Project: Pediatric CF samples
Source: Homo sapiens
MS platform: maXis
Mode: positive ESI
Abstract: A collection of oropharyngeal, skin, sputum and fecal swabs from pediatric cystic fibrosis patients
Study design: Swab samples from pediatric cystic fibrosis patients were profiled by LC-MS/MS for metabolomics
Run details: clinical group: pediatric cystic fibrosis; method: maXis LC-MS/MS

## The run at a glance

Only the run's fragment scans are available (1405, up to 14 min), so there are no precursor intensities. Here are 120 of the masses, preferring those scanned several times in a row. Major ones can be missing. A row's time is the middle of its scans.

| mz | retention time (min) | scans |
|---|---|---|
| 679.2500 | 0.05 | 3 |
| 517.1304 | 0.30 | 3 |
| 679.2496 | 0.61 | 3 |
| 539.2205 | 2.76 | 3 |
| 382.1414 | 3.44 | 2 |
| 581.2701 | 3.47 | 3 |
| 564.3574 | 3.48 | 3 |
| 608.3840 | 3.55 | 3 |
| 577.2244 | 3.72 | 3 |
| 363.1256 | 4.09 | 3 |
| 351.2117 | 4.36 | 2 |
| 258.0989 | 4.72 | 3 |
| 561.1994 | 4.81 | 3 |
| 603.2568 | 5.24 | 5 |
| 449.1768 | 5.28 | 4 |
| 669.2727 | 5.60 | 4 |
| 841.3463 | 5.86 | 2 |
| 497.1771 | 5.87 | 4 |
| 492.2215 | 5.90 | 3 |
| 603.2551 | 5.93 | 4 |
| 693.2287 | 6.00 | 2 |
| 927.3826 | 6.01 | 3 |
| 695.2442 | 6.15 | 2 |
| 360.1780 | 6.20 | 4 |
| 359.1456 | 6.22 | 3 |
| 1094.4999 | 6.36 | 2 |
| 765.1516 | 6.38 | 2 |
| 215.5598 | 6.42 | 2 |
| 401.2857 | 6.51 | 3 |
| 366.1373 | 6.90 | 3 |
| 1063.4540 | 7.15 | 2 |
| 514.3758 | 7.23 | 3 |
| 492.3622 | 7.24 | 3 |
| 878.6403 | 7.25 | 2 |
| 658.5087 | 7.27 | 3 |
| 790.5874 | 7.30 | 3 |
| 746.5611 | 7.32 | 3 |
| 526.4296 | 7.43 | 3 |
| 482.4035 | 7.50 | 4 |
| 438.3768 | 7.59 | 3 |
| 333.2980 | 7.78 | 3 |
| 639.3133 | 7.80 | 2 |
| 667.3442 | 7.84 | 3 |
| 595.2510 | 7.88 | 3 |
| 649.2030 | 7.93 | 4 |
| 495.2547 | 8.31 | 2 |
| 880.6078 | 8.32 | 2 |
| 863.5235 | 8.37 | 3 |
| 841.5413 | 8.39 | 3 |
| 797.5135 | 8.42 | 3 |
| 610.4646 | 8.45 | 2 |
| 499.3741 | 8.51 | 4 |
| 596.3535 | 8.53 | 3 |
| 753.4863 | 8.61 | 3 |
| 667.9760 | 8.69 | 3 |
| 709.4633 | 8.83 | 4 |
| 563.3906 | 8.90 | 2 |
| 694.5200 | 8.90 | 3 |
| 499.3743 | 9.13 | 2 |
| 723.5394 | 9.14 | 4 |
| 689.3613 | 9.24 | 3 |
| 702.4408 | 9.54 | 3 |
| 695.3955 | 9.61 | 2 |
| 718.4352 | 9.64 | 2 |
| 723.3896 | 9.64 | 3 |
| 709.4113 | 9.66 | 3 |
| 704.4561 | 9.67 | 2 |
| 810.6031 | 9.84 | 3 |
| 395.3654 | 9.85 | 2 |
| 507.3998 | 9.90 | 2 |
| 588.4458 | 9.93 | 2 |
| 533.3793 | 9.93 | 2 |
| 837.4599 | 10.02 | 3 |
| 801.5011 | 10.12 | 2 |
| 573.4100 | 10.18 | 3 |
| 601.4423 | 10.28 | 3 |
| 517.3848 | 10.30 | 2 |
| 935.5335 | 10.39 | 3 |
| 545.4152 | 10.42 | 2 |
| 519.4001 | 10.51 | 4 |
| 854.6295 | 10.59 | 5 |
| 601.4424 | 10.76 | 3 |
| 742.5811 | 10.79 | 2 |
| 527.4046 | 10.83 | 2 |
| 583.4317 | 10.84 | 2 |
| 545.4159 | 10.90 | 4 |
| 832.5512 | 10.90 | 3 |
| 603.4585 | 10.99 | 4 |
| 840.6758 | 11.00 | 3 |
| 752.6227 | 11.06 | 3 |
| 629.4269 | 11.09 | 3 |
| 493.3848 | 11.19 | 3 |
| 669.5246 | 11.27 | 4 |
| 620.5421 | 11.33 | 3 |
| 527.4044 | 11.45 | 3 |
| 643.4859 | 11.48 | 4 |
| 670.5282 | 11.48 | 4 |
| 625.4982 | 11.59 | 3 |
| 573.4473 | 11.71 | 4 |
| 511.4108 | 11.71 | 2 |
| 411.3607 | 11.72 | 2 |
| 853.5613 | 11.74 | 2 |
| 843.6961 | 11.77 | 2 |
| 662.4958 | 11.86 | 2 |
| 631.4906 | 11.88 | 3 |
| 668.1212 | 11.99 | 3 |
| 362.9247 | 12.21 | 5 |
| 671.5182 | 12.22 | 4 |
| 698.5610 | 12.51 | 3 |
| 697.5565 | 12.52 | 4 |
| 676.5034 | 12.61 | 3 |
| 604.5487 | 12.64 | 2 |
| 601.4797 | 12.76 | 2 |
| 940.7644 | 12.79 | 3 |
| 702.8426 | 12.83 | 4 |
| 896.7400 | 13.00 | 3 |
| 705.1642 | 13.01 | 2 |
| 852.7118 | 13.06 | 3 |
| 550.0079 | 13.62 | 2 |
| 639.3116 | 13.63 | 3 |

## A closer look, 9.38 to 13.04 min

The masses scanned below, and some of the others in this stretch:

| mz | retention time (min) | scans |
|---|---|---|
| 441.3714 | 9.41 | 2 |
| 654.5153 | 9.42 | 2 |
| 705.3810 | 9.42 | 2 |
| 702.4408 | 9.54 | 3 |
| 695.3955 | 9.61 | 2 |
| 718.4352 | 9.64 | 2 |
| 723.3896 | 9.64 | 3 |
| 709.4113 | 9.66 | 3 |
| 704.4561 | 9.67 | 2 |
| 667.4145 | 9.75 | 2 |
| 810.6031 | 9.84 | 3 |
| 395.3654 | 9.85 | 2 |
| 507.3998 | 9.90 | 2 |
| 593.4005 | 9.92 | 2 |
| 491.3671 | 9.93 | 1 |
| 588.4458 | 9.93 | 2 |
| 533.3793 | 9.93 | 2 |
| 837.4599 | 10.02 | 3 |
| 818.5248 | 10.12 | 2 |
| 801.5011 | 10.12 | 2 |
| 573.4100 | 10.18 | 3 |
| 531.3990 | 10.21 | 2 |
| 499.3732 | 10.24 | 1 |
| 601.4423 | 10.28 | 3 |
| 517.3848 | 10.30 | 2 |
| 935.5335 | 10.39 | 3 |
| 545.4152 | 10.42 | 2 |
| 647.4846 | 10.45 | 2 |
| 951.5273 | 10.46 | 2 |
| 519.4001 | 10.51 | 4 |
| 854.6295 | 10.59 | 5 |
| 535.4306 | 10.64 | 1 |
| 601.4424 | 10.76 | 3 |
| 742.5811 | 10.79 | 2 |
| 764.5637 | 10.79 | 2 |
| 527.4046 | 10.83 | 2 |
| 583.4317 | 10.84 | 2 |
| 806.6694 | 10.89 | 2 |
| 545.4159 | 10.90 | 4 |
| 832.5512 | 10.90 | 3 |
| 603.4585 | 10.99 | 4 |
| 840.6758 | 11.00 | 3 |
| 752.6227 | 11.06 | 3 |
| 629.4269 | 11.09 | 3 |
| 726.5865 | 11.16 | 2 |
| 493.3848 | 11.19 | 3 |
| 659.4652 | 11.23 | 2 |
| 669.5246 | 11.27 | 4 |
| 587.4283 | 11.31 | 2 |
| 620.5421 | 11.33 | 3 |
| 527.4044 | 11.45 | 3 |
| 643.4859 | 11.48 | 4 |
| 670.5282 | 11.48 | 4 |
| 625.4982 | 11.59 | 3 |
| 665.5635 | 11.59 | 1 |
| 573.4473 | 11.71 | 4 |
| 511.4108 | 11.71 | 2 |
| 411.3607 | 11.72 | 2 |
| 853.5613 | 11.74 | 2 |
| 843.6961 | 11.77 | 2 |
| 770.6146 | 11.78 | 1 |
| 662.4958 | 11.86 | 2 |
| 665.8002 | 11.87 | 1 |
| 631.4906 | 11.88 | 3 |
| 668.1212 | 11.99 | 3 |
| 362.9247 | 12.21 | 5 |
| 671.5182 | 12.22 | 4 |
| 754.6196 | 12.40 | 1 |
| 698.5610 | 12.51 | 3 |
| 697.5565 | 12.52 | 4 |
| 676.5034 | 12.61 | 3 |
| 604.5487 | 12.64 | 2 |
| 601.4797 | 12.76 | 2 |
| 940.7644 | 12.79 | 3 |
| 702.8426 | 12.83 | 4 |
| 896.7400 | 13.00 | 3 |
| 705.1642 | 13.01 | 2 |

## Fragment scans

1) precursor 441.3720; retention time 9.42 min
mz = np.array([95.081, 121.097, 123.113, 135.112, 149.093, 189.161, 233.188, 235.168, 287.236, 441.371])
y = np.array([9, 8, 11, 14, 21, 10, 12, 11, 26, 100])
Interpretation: Composition C30H49O2+; not identified further. This scan alone may not settle the call.

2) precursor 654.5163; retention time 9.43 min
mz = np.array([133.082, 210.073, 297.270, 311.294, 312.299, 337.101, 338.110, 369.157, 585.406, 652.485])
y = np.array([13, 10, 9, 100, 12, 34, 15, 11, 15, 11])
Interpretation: Tentative composition C34H72NO10+. This scan alone may not settle the call.

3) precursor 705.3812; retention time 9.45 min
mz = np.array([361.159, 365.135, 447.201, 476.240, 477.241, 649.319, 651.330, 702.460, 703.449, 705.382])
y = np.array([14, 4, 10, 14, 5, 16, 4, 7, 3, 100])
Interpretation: Tentative composition C36H58NaO12+. This scan alone may not settle the call. Estimated probability 0.71.
Fragment ions:
  361.159 = C27H21O+
  447.201 = C24H31O8+
  476.240 = C26H36O8+•
  649.319 = C32H50NaO12+ (loss of C4H8)
  651.330 = C32H52NaO12+ (loss of C4H6)
  705.382 = precursor

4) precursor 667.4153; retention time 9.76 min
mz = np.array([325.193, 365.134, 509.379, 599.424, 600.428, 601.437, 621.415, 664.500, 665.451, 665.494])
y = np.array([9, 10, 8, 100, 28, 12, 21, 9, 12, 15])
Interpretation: Tentative composition C38H60NaO8+. This scan alone may not settle the call. Estimated probability 0.78.
Fragment ions:
  365.134 = C20H22NaO5+

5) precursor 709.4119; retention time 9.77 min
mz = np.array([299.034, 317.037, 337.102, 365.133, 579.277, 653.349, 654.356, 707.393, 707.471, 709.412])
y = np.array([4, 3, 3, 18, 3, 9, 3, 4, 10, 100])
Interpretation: Precursor loses C4H8 to 653.349.

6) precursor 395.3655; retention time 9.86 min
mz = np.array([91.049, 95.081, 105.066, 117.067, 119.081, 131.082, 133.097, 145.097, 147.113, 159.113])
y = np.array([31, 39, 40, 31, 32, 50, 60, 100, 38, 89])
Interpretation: Composition C29H47+; not identified further. This scan alone may not settle the call. Much of the strong signal is not assigned to this ion.

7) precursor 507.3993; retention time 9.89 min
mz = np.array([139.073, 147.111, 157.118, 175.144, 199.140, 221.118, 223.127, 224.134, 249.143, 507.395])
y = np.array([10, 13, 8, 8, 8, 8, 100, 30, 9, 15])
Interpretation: Tentative composition C29H56NaO5+. This scan alone may not settle the call. Much of the strong signal is not assigned to this ion.

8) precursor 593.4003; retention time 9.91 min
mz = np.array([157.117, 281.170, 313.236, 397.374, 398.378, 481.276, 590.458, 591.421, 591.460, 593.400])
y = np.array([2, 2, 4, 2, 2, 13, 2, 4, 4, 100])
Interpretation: Tentatively tris(2-ethylhexyl) 2-acetyloxypropane-1,2,3-tricarboxylate, CCCCC(CC)COC(=O)CC(CC(=O)OCC(CC)CCCC)(OC(C)=O)C(=O)OCC(CC)CCCC (C32H58O8, [M+Na]+).

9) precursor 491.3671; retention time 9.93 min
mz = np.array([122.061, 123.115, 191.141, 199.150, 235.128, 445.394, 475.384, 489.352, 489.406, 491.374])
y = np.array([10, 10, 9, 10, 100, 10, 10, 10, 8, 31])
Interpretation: Unassigned.

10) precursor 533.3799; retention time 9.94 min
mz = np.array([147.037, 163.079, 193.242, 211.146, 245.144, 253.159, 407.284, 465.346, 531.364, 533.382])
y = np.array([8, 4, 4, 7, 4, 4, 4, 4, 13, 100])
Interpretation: Tentative composition C30H54NaO6+. This scan alone may not settle the call.

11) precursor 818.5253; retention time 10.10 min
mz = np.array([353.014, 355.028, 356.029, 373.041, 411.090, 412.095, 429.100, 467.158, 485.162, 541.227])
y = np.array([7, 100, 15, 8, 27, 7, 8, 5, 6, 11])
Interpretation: Tentative composition C42H76NO14+. Another ion of the same compound would help confirm this. Estimated probability 0.74.
Fragment ions:
  353.014 = C14H9O11+
  355.028 = C14H11O11+
  411.090 = C18H19O11+
  429.100 = C18H21O12+

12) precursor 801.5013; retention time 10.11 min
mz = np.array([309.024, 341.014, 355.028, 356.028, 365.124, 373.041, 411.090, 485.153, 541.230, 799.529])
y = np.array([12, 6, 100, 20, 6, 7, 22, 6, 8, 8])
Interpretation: Tentative composition C42H73O14+. Another ion of the same compound would help confirm this. Estimated probability 0.53.
Fragment ions:
  309.024 = C13H9O9+
  341.014 = C13H9O11+
  355.028 = C14H11O11+
  365.124 = C18H21O8+
  411.090 = C18H19O11+

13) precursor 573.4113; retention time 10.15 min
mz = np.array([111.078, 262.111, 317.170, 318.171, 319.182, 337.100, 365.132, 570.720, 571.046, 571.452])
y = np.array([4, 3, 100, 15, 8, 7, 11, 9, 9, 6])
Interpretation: Tentative composition C33H58NaO6+. This scan alone may not settle the call. Estimated probability 0.80.
Fragment ions:
  317.170 = C17H26NaO4+

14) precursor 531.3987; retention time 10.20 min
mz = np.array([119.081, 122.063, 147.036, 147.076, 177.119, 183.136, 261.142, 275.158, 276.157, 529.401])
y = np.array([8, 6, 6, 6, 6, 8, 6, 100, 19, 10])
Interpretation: Fragments with one fitting formula: 147.076 C5H11N2O3+, 119.081 C4H11N2O2+.

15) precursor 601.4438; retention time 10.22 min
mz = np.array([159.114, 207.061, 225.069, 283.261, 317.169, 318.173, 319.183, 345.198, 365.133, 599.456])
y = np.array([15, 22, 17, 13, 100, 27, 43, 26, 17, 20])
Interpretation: Unassigned.

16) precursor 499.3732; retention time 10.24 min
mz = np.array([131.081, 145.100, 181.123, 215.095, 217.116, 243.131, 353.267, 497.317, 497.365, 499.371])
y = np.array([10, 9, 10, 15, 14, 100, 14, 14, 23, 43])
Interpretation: Tentative composition C30H52NaO4+. This scan alone may not settle the call. Much of the strong signal is not assigned to this ion.

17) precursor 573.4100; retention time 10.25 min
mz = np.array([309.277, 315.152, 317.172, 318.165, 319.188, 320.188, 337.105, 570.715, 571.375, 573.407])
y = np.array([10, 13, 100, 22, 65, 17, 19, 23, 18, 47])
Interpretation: Tentative composition C33H58NaO6+. Estimated probability 0.58.
Fragment ions:
  317.172 = C17H26NaO4+
  319.188 = C17H28NaO4+
  573.407 = precursor

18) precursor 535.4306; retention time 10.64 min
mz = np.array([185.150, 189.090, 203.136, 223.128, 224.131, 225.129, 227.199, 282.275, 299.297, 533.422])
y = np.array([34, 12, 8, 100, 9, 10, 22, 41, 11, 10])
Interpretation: No annotation.

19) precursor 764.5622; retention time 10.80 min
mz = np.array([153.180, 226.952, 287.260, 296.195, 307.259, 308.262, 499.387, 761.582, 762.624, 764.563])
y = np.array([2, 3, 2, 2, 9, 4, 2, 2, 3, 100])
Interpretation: Composition C42H79NNaO9+; not identified further. Another ion of the same compound would help confirm this.

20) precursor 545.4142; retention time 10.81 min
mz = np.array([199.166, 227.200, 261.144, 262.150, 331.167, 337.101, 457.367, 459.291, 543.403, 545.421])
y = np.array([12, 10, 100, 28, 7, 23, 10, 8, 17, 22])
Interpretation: Tentative composition C32H58NaO5+. This scan alone may not settle the call.

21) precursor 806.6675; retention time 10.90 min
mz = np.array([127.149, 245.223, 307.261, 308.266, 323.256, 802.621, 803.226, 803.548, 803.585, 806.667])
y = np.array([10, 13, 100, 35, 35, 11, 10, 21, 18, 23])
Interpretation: Fragments with one fitting formula: 127.149 C9H19+.

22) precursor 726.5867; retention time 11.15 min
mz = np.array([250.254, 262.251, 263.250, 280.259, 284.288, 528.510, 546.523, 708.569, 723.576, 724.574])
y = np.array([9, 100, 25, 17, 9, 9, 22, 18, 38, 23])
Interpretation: Lipid HexCer 36:2;O2 (C42H79NO8, [M+H]+); chains and positions are not fixed. Estimated probability 0.92.
Fragment ions:
  262.251 = C18H32N+
  546.523 = C36H68NO2+

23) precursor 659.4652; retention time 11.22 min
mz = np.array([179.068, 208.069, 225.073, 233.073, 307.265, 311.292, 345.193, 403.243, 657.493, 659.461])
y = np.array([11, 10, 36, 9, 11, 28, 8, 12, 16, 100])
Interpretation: No annotation.

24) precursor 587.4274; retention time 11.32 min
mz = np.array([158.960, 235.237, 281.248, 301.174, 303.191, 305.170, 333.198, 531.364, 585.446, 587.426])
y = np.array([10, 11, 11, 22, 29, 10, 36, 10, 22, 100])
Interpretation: Precursor loses C4H8 to 531.364.

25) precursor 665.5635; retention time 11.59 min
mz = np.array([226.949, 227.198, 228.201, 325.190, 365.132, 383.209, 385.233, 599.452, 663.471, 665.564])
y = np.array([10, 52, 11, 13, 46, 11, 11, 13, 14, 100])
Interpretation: Unknown.

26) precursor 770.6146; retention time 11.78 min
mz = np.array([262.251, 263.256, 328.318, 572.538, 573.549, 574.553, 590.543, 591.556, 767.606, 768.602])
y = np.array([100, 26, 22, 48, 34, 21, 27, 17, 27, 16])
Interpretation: Tentative composition C44H84NO9+.

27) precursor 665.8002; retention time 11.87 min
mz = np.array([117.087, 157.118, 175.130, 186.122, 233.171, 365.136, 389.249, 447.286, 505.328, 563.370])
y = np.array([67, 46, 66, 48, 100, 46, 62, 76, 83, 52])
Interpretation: Unknown.

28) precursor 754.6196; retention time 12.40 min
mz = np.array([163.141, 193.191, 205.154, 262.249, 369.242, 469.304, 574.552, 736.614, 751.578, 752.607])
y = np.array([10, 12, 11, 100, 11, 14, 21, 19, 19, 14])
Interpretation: Tentative composition C44H84NO8+. Much of the strong signal is not assigned to this ion.

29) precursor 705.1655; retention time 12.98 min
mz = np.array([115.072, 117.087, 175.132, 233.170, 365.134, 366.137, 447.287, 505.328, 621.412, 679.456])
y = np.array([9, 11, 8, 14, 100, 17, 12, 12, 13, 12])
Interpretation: Formula C30H34BrFN6O8 ([M+H]+), rings plus double bonds: 16. No structure assigned.
Fragment ions:
  175.132 = C9H19O3+
  233.170 = C16H22F+
  447.287 = C26H35N6O+

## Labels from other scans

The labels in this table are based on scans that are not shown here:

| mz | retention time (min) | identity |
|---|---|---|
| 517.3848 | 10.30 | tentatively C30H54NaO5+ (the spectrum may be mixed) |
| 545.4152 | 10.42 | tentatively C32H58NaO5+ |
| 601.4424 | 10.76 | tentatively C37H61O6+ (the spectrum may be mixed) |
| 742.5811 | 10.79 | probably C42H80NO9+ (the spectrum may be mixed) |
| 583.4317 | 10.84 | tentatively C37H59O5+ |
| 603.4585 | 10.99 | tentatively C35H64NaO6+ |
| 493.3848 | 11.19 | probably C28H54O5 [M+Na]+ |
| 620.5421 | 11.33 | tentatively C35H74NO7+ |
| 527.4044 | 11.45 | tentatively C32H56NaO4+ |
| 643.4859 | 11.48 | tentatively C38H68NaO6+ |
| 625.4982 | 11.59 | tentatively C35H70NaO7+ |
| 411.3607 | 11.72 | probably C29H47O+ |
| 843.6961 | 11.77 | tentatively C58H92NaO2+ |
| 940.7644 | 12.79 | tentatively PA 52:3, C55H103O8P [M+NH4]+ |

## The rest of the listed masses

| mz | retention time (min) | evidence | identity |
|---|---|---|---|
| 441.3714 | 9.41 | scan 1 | probably C30H49O2+ |
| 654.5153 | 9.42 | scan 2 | tentatively C34H72NO10+ |
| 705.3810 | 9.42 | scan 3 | tentatively C36H58NaO12+ |
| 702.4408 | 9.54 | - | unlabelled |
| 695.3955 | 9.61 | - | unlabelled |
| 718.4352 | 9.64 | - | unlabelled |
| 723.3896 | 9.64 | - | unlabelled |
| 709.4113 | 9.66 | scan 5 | unlabelled |
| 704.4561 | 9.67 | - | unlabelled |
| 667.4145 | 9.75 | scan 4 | tentatively C38H60NaO8+ |
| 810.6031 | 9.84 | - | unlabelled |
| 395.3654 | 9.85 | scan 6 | probably C29H47+ (the spectrum may be mixed) |
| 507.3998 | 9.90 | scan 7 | tentatively C29H56NaO5+ (the spectrum may be mixed) |
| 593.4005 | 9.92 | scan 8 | tentatively tris(2-ethylhexyl) 2-acetyloxypropane-1,2,3-tricarboxylate, C32H58O8 [M+Na]+, usually a lab contaminant |
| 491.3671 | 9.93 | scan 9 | unlabelled |
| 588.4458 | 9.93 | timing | probably [M+NH4]+ of the molecule that gives 593.4005 (C32H58O8), usually a lab contaminant |
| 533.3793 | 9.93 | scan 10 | tentatively C30H54NaO6+ |
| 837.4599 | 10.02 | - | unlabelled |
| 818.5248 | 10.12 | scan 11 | tentatively C42H76NO14+ |
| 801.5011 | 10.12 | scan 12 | tentatively C42H73O14+ |
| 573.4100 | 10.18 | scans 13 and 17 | tentatively C33H58NaO6+ |
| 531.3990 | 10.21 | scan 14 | unlabelled |
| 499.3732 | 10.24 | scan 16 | tentatively C30H52NaO4+ (the spectrum may be mixed) |
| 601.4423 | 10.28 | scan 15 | unlabelled |
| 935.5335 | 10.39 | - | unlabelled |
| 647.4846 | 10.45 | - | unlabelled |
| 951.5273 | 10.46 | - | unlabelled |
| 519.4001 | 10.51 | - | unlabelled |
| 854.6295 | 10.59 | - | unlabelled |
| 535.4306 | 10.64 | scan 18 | unlabelled |
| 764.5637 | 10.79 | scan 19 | probably C42H79NNaO9+ |
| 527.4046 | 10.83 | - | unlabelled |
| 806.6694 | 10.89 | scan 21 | unlabelled |
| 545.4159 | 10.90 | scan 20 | tentatively C32H58NaO5+ |
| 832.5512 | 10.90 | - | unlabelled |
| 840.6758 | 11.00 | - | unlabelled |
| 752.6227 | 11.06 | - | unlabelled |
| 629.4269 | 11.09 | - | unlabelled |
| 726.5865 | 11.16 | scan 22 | HexCer 36:2;O2, C42H79NO8 [M+H]+ |
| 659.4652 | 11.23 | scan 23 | unlabelled |
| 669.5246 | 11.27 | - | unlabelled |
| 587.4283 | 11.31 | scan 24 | unlabelled |
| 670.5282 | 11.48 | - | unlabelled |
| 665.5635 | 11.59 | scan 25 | unlabelled |
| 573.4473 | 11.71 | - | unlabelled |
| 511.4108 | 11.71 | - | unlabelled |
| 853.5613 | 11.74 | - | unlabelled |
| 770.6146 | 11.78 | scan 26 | tentatively C44H84NO9+ |
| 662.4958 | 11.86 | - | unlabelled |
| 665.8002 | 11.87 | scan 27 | unlabelled |
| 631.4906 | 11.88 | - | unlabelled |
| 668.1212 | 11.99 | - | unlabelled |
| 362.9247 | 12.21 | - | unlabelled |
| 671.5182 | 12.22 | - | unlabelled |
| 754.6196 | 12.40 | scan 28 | tentatively C44H84NO8+ (the spectrum may be mixed) |
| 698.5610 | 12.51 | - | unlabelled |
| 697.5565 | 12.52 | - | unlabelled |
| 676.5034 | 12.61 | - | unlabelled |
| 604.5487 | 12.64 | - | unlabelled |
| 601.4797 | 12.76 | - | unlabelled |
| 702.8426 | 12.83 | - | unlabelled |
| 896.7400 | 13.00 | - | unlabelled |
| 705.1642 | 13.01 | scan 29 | probably C30H34BrFN6O8 [M+H]+ |

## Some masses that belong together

- At 9.92 min, 2 masses probably come from one molecule, tentatively tris(2-ethylhexyl) 2-acetyloxypropane-1,2,3-tricarboxylate (C32H58O8), usually a lab contaminant: 593.4005 [M+Na]+ and 588.4458 [M+NH4]+.